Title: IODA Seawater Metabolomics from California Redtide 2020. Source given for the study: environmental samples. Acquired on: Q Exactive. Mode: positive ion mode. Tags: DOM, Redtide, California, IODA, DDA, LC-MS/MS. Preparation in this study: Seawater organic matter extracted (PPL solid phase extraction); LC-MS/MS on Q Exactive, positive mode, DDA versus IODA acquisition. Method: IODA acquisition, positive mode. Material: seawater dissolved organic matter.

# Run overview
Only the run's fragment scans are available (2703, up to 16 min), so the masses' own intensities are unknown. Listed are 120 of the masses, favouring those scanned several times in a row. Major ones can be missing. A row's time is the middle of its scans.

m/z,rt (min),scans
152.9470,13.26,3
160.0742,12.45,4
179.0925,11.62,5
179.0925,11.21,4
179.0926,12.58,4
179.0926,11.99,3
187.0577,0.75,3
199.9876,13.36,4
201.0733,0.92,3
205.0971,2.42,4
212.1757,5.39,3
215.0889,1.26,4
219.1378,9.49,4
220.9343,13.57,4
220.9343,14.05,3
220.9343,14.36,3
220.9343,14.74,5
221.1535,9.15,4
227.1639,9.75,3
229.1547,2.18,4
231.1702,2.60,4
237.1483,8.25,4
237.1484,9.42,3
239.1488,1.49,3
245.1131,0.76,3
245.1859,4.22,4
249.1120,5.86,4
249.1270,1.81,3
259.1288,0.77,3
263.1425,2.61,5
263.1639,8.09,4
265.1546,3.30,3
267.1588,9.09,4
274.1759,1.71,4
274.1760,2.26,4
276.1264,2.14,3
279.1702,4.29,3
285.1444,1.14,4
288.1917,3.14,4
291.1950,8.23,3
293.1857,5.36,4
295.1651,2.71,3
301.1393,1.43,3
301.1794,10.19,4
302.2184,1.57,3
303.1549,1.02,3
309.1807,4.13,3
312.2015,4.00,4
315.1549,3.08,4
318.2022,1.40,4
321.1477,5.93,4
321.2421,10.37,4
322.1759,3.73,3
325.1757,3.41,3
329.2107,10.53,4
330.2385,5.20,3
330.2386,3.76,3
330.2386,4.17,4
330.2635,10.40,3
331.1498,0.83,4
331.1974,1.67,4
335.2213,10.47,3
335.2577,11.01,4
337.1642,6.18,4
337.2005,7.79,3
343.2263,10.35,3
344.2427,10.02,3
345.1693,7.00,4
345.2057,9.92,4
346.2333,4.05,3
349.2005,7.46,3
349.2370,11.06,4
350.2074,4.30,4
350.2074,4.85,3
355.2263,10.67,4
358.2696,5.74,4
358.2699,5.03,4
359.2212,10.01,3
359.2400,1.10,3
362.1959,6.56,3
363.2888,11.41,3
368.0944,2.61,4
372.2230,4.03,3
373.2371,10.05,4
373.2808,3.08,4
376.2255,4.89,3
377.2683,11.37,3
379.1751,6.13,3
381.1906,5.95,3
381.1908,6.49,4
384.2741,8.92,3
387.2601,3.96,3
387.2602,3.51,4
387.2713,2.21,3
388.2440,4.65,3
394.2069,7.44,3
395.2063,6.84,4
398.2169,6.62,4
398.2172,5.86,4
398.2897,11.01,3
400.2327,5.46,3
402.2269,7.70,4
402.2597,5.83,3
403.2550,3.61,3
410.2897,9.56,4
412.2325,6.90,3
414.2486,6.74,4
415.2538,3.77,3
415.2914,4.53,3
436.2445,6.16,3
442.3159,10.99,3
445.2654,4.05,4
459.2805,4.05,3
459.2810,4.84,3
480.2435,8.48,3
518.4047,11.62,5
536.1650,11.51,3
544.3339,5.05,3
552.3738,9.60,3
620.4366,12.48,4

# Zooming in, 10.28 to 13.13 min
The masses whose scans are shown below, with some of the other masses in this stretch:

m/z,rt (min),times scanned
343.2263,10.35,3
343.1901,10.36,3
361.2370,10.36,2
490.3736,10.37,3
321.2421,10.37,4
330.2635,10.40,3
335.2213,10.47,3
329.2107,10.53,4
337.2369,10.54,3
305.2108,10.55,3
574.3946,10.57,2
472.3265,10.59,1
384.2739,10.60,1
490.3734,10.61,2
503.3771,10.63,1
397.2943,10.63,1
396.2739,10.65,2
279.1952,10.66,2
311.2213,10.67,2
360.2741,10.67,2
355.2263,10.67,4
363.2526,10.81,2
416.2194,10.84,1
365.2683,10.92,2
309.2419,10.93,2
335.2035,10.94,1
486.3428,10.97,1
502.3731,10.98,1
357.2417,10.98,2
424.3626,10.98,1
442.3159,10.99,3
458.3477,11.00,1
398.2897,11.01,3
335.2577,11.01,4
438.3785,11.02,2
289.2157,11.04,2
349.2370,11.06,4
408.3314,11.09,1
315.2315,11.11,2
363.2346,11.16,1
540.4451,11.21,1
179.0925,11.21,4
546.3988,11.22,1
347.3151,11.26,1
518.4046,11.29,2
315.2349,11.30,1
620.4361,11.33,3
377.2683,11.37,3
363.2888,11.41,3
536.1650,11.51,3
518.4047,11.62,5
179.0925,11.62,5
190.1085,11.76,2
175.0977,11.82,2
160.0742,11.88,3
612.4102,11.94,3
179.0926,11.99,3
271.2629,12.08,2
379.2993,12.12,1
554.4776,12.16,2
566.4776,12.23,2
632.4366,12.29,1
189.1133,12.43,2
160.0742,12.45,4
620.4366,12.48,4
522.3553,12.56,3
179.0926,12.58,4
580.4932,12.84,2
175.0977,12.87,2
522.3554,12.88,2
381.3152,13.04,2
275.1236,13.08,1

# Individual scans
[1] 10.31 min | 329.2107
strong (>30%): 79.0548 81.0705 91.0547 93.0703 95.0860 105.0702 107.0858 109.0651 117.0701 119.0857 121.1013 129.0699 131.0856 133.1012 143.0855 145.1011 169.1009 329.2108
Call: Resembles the [M+H]+ spectrum of 4-Androsten-11beta-ol-3,17-dione (CC12CC(O)C3C(CCC4=CC(=O)CCC43C)C1CCC2=O, m/z 303.1955); the precursor differs by +C2H2. (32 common, 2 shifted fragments) So [M+H]+ of C21H28O3. Likely change: C2H2 more (two carbons and a double bond). The scaffold is a hypothesis.
Annotated peaks: 329.2108 = precursor; 169.1009 = C13H13+; 143.0855 = C11H11+; 129.0699 = C10H9+; 119.0857 = C9H11+; 117.0701 = C9H9+; 109.0651 = C7H9O+; 107.0858 = C8H11+; 105.0702 = C8H9+; 95.0860 = C7H11+; 93.0703 = C7H9+; 91.0547 = C7H7+; 81.0705 = C6H9+; 79.0548 = C6H7+

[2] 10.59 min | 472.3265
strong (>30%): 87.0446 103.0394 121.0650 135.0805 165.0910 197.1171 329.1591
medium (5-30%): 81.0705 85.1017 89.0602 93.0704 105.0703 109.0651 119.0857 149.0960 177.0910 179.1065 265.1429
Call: [M+NH4]+ of C25H42O7; a weak lead is CCCCCCCCCc1ccc(OCCOCCOCCOCCOCC(=O)O)cc1 or something close to it. Confidence 0.52.
Annotated peaks: 329.1591 = C16H25O7+; 197.1171 = C11H17O3+; 179.1065 = C11H15O2+; 177.0910 = C11H13O2+; 165.0910 = C10H13O2+; 149.0960 = C10H13O+; 121.0650 = C8H9O+; 119.0857 = C9H11+; 109.0651 = C7H9O+; 105.0703 = C8H9+; 103.0394 = C4H7O3+; 93.0704 = C7H9+; 87.0446 = C4H7O2+; 85.1017 = C6H13+; 81.0705 = C6H9+
Chance of each structure for C25H42O7 [M+NH4]+: CCCCCCCCCc1ccc(OCCOCCOCCOCCOCC(=O)O)cc1 (0.21); CCC(C)CCC(CC)c1ccc(OCCOCCOCCOCCOCC(=O)O)cc1 (0.09); CCCCCCC(C)(C)c1ccc(OCCOCCOCCOCCOCC(=O)O)cc1 (in silico) (0.05); none of these (0.65)

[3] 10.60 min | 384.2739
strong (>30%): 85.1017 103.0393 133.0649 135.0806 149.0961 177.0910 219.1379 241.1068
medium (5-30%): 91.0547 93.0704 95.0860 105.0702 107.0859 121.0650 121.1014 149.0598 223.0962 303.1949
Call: Likely formula C21H34O5 ([M+NH4]+, ion C21H38NO5+). Confidence 0.77.
Annotated peaks: 303.1949 = C19H27O3+; 241.1068 = C12H17O5+; 177.0910 = C11H13O2+; 149.0961 = C10H13O+; 149.0598 = C9H9O2+; 133.0649 = C9H9O+; 121.0650 = C8H9O+; 107.0859 = C8H11+; 105.0702 = C8H9+; 103.0393 = C4H7O3+; 95.0860 = C7H11+; 93.0704 = C7H9+; 91.0547 = C7H7+; 85.1017 = C6H13+

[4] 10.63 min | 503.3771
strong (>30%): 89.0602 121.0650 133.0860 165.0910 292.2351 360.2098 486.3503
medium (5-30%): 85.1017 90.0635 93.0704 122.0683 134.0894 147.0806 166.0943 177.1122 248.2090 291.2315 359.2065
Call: Tentative composition C27H52NO7+. The selected precursor is its M+1 isotope peak. Confidence 0.67.

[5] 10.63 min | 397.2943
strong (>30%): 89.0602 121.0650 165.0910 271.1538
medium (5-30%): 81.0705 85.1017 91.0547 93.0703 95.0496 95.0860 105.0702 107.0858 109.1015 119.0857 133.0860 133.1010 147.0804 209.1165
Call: Likely formula C23H40O5 ([M+H]+, ion C23H41O5+). Confidence 0.96.
Annotated peaks: 271.1538 = C14H23O5+; 209.1165 = C12H17O3+; 165.0910 = C10H13O2+; 147.0804 = C10H11O+; 121.0650 = C8H9O+; 119.0857 = C9H11+; 109.1015 = C8H13+; 107.0858 = C8H11+; 105.0702 = C8H9+; 95.0860 = C7H11+; 95.0496 = C6H7O+; 93.0703 = C7H9+; 91.0547 = C7H7+; 85.1017 = C6H13+; 81.0705 = C6H9+
Chance of each structure for C23H40O5 [M+H]+: CCCCCCC(C)(C)c1ccc(OCCOCCOCCOCCO)cc1 (0.25); nonoxynol 4, CCCCCCCCCc1ccc(OCCOCCOCCOCCO)cc1 (0.19); none of these (0.56)

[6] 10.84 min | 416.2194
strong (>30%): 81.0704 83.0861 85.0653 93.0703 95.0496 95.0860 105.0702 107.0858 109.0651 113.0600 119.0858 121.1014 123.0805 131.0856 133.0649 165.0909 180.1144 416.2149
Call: Tentative formulas, best first: C20H35NO6P+ 0.71. Under C20H35NO6P+: assigned ions: 165.0909 C10H13O2+, 133.0649 C9H9O+, 119.0858 C9H11+, 113.0600 C6H9O2+, 109.0651 C7H9O+, 107.0858 C8H11+, 105.0702 C8H9+, 95.0860 C7H11+, 95.0496 C6H7O+, 93.0703 C7H9+, 85.0653 C5H9O+, 83.0861 C6H11+, 81.0704 C6H9+.

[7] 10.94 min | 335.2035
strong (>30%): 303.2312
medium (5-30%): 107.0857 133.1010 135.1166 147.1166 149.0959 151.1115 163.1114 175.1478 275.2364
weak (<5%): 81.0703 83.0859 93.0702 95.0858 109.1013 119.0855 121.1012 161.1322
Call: Small ions: 163.1114 C11H15O+, 151.1115 C10H15O+, 149.0959 C10H13O+, 147.1166 C11H15+, 135.1166 C10H15+, 107.0857 C8H11+. Tentative formulas, best first: C20H31O2S+ 0.36.

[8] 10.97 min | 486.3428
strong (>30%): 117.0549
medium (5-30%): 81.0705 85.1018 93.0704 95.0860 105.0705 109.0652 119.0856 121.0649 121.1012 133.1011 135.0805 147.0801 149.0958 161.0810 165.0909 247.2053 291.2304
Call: [M+NH4]+ of C26H44O7; a weak lead is CCCCCCCCCc1ccc(OCCOCCOCCOCCOCC(=O)OC)cc1 or something close to it. Confidence 0.51.
Annotated peaks: 247.2053 = C17H27O+; 165.0909 = C10H13O2+; 161.0810 = C7H13O4+; 149.0958 = C10H13O+; 147.0801 = C10H11O+; 121.0649 = C8H9O+; 119.0856 = C9H11+; 117.0549 = C5H9O3+; 109.0652 = C7H9O+; 105.0705 = C8H9+; 95.0860 = C7H11+; 93.0704 = C7H9+; 85.1018 = C6H13+; 81.0705 = C6H9+

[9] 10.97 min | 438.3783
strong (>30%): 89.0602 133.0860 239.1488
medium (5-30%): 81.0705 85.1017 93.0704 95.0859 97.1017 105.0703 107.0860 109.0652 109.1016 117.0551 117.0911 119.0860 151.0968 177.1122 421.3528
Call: Likely formula C23H48O6 ([M+NH4]+, ion C23H52NO6+). Confidence 0.79. Class: Organooxygen compounds.
Annotated peaks: 421.3528 = C23H49O6+ (NH3 lost); 239.1488 = C10H23O6+; 151.0968 = C6H15O4+; 119.0860 = C9H11+; 117.0911 = C6H13O2+; 117.0551 = C5H9O3+; 109.1016 = C8H13+; 109.0652 = C7H9O+; 107.0860 = C8H11+; 105.0703 = C8H9+; 97.1017 = C7H13+; 95.0859 = C7H11+; 93.0704 = C7H9+; 85.1017 = C6H13+; 81.0705 = C6H9+
Chance of each structure for C23H48O6 [M+NH4]+: 2-[2-[2-[2-(2-tridecoxyethoxy)ethoxy]ethoxy]ethoxy]ethanol, CCCCCCCCCCCCCOCCOCCOCCOCCOCCO (0.38); none of these (0.62)

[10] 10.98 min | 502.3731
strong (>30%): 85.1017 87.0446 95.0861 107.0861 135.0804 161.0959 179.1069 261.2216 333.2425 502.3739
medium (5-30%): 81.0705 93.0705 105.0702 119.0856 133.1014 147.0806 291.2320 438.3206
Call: Tentative composition C27H52NO7+. This spectrum alone may not be enough to confirm it. Confidence 0.57.
Annotated peaks: 502.3739 = precursor; 438.3206 = C25H44NO5+; 261.2216 = C18H29O+; 179.1069 = C11H15O2+; 161.0959 = C11H13O+; 147.0806 = C10H11O+; 119.0856 = C9H11+; 107.0861 = C8H11+; 105.0702 = C8H9+; 95.0861 = C7H11+; 93.0705 = C7H9+; 87.0446 = C4H7O2+; 85.1017 = C6H13+; 81.0705 = C6H9+

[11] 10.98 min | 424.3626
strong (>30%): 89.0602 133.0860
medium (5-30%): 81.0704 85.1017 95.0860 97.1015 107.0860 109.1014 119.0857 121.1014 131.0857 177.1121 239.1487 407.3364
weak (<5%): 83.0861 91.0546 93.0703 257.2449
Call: [M+NH4]+ of C22H46O6; probably Laureth-5, CCCCCCCCCCCCOCCOCCOCCOCCOCCO or a near isomer. Confidence 0.78. Class: Organooxygen compounds.
Annotated peaks: 407.3364 = C22H47O6+ (NH3 lost); 239.1487 = C10H23O6+; 119.0857 = C9H11+; 109.1014 = C8H13+; 107.0860 = C8H11+; 97.1015 = C7H13+; 95.0860 = C7H11+; 93.0703 = C7H9+; 91.0546 = C7H7+; 85.1017 = C6H13+; 83.0861 = C6H11+; 81.0704 = C6H9+

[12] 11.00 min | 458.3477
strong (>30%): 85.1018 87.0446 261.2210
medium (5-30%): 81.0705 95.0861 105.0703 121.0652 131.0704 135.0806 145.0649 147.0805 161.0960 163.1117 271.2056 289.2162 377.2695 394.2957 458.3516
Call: Tentative formulas, best first: C25H48NO6+ 0.60. Under C25H48NO6+: assigned ions: 394.2957 C23H40NO4+, 377.2695 C23H37O4+, 163.1117 C11H15O+, 161.0960 C11H13O+, 147.0805 C10H11O+, 145.0649 C10H9O+, 131.0704 C6H11O3+, 121.0652 C8H9O+, 105.0703 C8H9+, 95.0861 C7H11+, 87.0446 C4H7O2+, 85.1018 C6H13+, 81.0705 C6H9+.

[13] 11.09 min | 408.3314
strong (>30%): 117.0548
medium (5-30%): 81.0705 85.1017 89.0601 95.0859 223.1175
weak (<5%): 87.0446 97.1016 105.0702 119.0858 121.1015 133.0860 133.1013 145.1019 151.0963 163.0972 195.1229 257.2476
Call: [M+NH4]+ of C21H42O6; a weak lead is methyl 2-[2-[2-(2-dodecoxyethoxy)ethoxy]ethoxy]acetate, CCCCCCCCCCCCOCCOCCOCCOCC(=O)OC or something close to it. Confidence 0.69.
Annotated peaks: 223.1175 = C9H19O6+; 195.1229 = C8H19O5+; 163.0972 = C7H15O4+; 117.0548 = C5H9O3+; 105.0702 = C8H9+; 95.0859 = C7H11+; 87.0446 = C4H7O2+; 85.1017 = C6H13+; 81.0705 = C6H9+

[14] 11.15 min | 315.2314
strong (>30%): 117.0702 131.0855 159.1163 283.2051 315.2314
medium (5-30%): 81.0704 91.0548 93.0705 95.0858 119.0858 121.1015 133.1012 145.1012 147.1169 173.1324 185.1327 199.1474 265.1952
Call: Tentatively the lipid FA 20:5;O methyl ester (C21H32O3, [M+H-H2O]+). Confidence 0.84.
Annotated peaks: 315.2314 = precursor; 283.2051 = C20H27O+ (CH4O lost); 265.1952 = C20H25+; 199.1474 = C15H19+; 185.1327 = C14H17+; 173.1324 = C13H17+; 159.1163 = C12H15+; 147.1169 = C11H15+; 119.0858 = C9H11+; 117.0702 = C9H9+; 95.0858 = C7H11+; 93.0705 = C7H9+; 91.0548 = C7H7+; 81.0704 = C6H9+

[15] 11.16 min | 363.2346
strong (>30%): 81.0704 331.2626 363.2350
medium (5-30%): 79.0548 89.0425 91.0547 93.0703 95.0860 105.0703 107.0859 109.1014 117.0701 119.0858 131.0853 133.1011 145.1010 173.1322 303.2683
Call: Tentative formulas, best first: C22H35O2S+ 0.87. Under C22H35O2S+: fragments: 331.2626 C22H35O2+, 303.2683 C21H35O+, 173.1322 C13H17+, 119.0858 C9H11+, 117.0701 C9H9+, 109.1014 C8H13+, 107.0859 C8H11+, 105.0703 C8H9+, 95.0860 C7H11+, 93.0703 C7H9+, 91.0547 C7H7+, 89.0425 C4H9S+, 81.0704 C6H9+, 79.0548 C6H7+.

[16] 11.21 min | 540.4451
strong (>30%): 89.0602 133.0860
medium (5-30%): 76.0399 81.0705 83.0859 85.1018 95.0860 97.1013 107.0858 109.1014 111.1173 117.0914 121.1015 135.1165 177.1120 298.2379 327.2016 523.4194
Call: Likely formula C28H58O8 ([M+NH4]+, ion C28H62NO8+). Confidence 0.86. Class: Organooxygen compounds. A better scan would help confirm this.
Annotated peaks: 523.4194 = C28H59O8+ (NH3 lost); 327.2016 = C14H31O8+; 135.1165 = C10H15+; 117.0914 = C6H13O2+; 111.1173 = C8H15+; 109.1014 = C8H13+; 107.0858 = C8H11+; 97.1013 = C7H13+; 95.0860 = C7H11+; 85.1018 = C6H13+; 83.0859 = C6H11+; 81.0705 = C6H9+
Chance of each structure for C28H58O8 [M+NH4]+: CCCCCCCCCCCCCCOCCOCCOCCOCCOCCOCCOCCO (0.42); none of these (0.58)

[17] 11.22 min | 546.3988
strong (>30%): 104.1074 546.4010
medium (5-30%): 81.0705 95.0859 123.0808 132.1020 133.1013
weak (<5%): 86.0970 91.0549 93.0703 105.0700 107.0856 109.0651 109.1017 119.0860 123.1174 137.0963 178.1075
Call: Small ions: 137.0963 C9H13O+, 132.1020 C6H14NO2+, 109.1017 C8H13+, 104.1074 C5H14NO+, 95.0859 C7H11+. Possible markers: 104.1074 (choline). Tentative formulas, best first: C29H56NO8+ 0.45.

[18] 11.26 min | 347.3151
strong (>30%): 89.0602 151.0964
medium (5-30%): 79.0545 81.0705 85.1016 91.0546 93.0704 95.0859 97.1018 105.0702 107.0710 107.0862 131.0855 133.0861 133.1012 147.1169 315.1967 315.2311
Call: [M+H]+ of C20H42O4; a weak lead is 2-[2-(2-tetradecoxyethoxy)ethoxy]ethanol, CCCCCCCCCCCCCCOCCOCCOCCO or something close to it. Confidence 0.67.
Annotated peaks: 151.0964 = C6H15O4+; 147.1169 = C11H15+; 107.0862 = C8H11+; 107.0710 = C4H11O3+; 105.0702 = C8H9+; 97.1018 = C7H13+; 95.0859 = C7H11+; 93.0704 = C7H9+; 91.0546 = C7H7+; 85.1016 = C6H13+; 81.0705 = C6H9+; 79.0545 = C6H7+

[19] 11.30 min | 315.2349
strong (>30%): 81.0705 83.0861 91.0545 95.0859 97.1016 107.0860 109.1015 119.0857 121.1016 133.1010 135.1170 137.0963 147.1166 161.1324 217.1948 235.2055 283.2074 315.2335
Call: Tentative formulas, best first: C18H35O2S+ 0.84. Under C18H35O2S+: assigned product ions: 235.2055 C16H27O+, 217.1948 C16H25+, 161.1324 C12H17+, 147.1166 C11H15+, 137.0963 C9H13O+, 135.1170 C10H15+, 119.0857 C9H11+, 109.1015 C8H13+, 107.0860 C8H11+, 97.1016 C7H13+, 95.0859 C7H11+, 91.0545 C7H7+, 83.0861 C6H11+, 81.0705 C6H9+.

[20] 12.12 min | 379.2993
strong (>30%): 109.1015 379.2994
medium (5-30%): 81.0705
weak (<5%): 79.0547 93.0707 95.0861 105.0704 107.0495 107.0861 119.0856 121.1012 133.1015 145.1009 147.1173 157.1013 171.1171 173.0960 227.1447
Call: Tentative composition C27H39O+. This spectrum alone may not be enough to confirm it. Confidence 0.57.
Annotated peaks: 379.2994 = precursor; 109.1015 = C8H13+; 107.0861 = C8H11+; 107.0495 = C7H7O+; 95.0861 = C7H11+; 81.0705 = C6H9+

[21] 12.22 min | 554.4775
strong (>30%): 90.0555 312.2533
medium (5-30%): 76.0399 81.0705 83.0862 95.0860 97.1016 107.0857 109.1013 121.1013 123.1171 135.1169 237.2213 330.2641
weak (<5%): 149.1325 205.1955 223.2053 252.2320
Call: Likely formula C33H63NO5 ([M+H]+, ion C33H64NO5+). Confidence 0.94.
Annotated peaks: 330.2641 = C18H36NO4+; 312.2533 = C18H34NO3+; 252.2320 = C16H30NO+; 237.2213 = C16H29O+; 223.2053 = C15H27O+; 149.1325 = C11H17+; 135.1169 = C10H15+; 123.1171 = C9H15+; 109.1013 = C8H13+; 107.0857 = C8H11+; 97.1016 = C7H13+; 95.0860 = C7H11+; 90.0555 = C3H8NO2+; 83.0862 = C6H11+; 81.0705 = C6H9+; 76.0399 = C2H6NO2+
Chance of each structure for C33H63NO5 [M+H]+: Topostin B-553, CCCCCCCCCCCCCC(CC(=O)NCC(=O)O)OC(=O)CCCCCCCCCCCC(C)C (0.10); CC(C)CCCCCCCCCCCC(=O)OC(CCCCCCCCCCC(C)C)CC(=O)NCC(=O)O (0.05); none of these (0.85)

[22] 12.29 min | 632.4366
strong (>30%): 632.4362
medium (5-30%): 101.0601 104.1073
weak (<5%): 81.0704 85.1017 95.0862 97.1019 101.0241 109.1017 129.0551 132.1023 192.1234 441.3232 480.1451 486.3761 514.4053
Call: Small ions: 132.1023 C6H14NO2+, 129.0551 C6H9O3+, 109.1017 C8H13+, 104.1073 C5H14NO+, 101.0601 C5H9O2+, 85.1017 C6H13+, 81.0704 C6H9+. Possible markers: 104.1073 (choline).

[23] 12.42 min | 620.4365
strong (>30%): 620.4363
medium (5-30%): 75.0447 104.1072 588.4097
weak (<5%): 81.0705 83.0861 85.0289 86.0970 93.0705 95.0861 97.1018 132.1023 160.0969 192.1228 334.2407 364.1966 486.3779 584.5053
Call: Tentative composition C32H62NO10+. This spectrum alone may not be enough to confirm it. Confidence 0.51.
Annotated peaks: 620.4363 = precursor; 588.4097 = C31H58NO9+ (CH4O lost); 486.3779 = C27H52NO6+; 364.1966 = C16H30NO8+; 192.1228 = C8H18NO4+; 160.0969 = C7H14NO3+; 97.1018 = C7H13+; 95.0861 = C7H11+; 93.0705 = C7H9+; 85.0289 = C4H5O2+; 83.0861 = C6H11+; 81.0705 = C6H9+; 75.0447 = C3H7O2+

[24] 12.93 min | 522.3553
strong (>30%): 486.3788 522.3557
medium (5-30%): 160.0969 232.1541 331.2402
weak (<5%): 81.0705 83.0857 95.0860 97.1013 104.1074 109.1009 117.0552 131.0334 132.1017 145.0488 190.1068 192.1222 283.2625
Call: Mass differences fit HCl to 486.3788. Small ions: 160.0969 C7H14NO3+, 104.1074 C5H14NO+.

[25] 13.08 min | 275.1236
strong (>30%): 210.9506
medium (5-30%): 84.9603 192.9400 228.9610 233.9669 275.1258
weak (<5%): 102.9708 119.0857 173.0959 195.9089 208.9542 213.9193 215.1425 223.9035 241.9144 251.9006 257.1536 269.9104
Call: Tentative composition C11H19N2O6+. This spectrum alone may not be enough to confirm it. Much of the strong signal is not assigned to this ion.

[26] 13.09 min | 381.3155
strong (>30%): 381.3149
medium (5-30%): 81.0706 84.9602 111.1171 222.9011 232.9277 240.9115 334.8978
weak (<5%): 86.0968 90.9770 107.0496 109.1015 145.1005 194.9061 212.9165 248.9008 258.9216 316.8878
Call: Small ions: 111.1171 C8H15+, 109.1015 C8H13+, 107.0496 C7H7O+, 86.0968 C5H12N+.

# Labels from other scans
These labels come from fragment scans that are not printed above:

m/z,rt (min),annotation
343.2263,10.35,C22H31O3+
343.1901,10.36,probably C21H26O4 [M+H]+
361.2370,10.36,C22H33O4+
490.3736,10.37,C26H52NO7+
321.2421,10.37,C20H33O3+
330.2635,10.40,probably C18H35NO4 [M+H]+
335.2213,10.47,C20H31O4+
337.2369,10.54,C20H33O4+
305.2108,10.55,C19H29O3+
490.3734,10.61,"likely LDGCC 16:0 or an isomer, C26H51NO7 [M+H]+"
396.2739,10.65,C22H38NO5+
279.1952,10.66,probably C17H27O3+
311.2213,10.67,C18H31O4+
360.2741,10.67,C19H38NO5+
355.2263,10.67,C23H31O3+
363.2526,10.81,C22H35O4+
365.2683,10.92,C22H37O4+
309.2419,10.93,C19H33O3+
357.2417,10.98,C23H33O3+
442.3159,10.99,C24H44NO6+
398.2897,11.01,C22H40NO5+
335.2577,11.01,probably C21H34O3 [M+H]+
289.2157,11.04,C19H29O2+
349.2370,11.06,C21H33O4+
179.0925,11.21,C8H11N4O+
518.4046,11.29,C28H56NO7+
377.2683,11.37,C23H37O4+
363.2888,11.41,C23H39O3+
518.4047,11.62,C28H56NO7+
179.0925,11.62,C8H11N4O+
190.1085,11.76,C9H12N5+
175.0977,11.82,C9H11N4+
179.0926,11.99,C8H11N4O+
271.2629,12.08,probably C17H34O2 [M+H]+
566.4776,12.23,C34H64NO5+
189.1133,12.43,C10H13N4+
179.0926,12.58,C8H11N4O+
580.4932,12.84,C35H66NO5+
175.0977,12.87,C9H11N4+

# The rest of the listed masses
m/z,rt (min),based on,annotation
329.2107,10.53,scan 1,probably C21H28O3 [M+H]+
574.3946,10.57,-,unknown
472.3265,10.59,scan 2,"tentatively CCCCCCCCCc1ccc(OCCOCCOCCOCCOCC(=O)O)cc1 or an isomer, C25H42O7 [M+NH4]+, usually a lab contaminant"
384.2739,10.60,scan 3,probably C21H34O5 [M+NH4]+
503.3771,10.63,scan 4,perhaps an isotope peak of C27H52NO7+
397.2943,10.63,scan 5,probably C23H40O5 [M+H]+
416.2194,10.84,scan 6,unknown
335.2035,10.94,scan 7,unknown
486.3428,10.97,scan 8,"tentatively CCCCCCCCCc1ccc(OCCOCCOCCOCCOCC(=O)OC)cc1 or an isomer, C26H44O7 [M+NH4]+, usually a lab contaminant"
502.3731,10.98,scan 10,"tentatively C27H52NO7+, in a PEG-type series, so probably a contaminant"
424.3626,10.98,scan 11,"likely Laureth-5 or an isomer, C22H46O6 [M+NH4]+, usually a lab contaminant"
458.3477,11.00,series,"probably a PEG-type polymer or detergent, one of a series 44.026 Da apart in neutral mass"
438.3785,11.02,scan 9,probably C23H48O6 [M+NH4]+
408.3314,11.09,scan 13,"tentatively methyl 2-[2-[2-(2-dodecoxyethoxy)ethoxy]ethoxy]acetate or an isomer, C21H42O6 [M+NH4]+, usually a lab contaminant"
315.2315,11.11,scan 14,"tentatively FA 20:5;O methyl ester, C21H32O3 [M+H-H2O]+"
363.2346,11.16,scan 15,unknown
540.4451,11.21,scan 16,probably C28H58O8 [M+NH4]+
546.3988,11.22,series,"probably a PEG-type polymer or detergent, one of a series 44.026 Da apart in neutral mass"
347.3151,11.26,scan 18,"tentatively 2-[2-(2-tetradecoxyethoxy)ethoxy]ethanol or an isomer, C20H42O4 [M+H]+, usually a lab contaminant"
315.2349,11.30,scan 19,unknown
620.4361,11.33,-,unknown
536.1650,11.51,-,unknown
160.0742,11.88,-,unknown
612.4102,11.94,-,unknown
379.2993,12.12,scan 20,tentatively C27H39O+
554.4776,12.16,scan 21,probably C33H63NO5 [M+H]+
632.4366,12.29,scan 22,unknown
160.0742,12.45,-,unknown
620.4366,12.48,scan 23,tentatively C32H62NO10+
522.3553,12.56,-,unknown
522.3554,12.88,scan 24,unknown
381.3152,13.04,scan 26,unknown
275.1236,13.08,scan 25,tentatively C11H19N2O6+ (the spectrum may be mixed)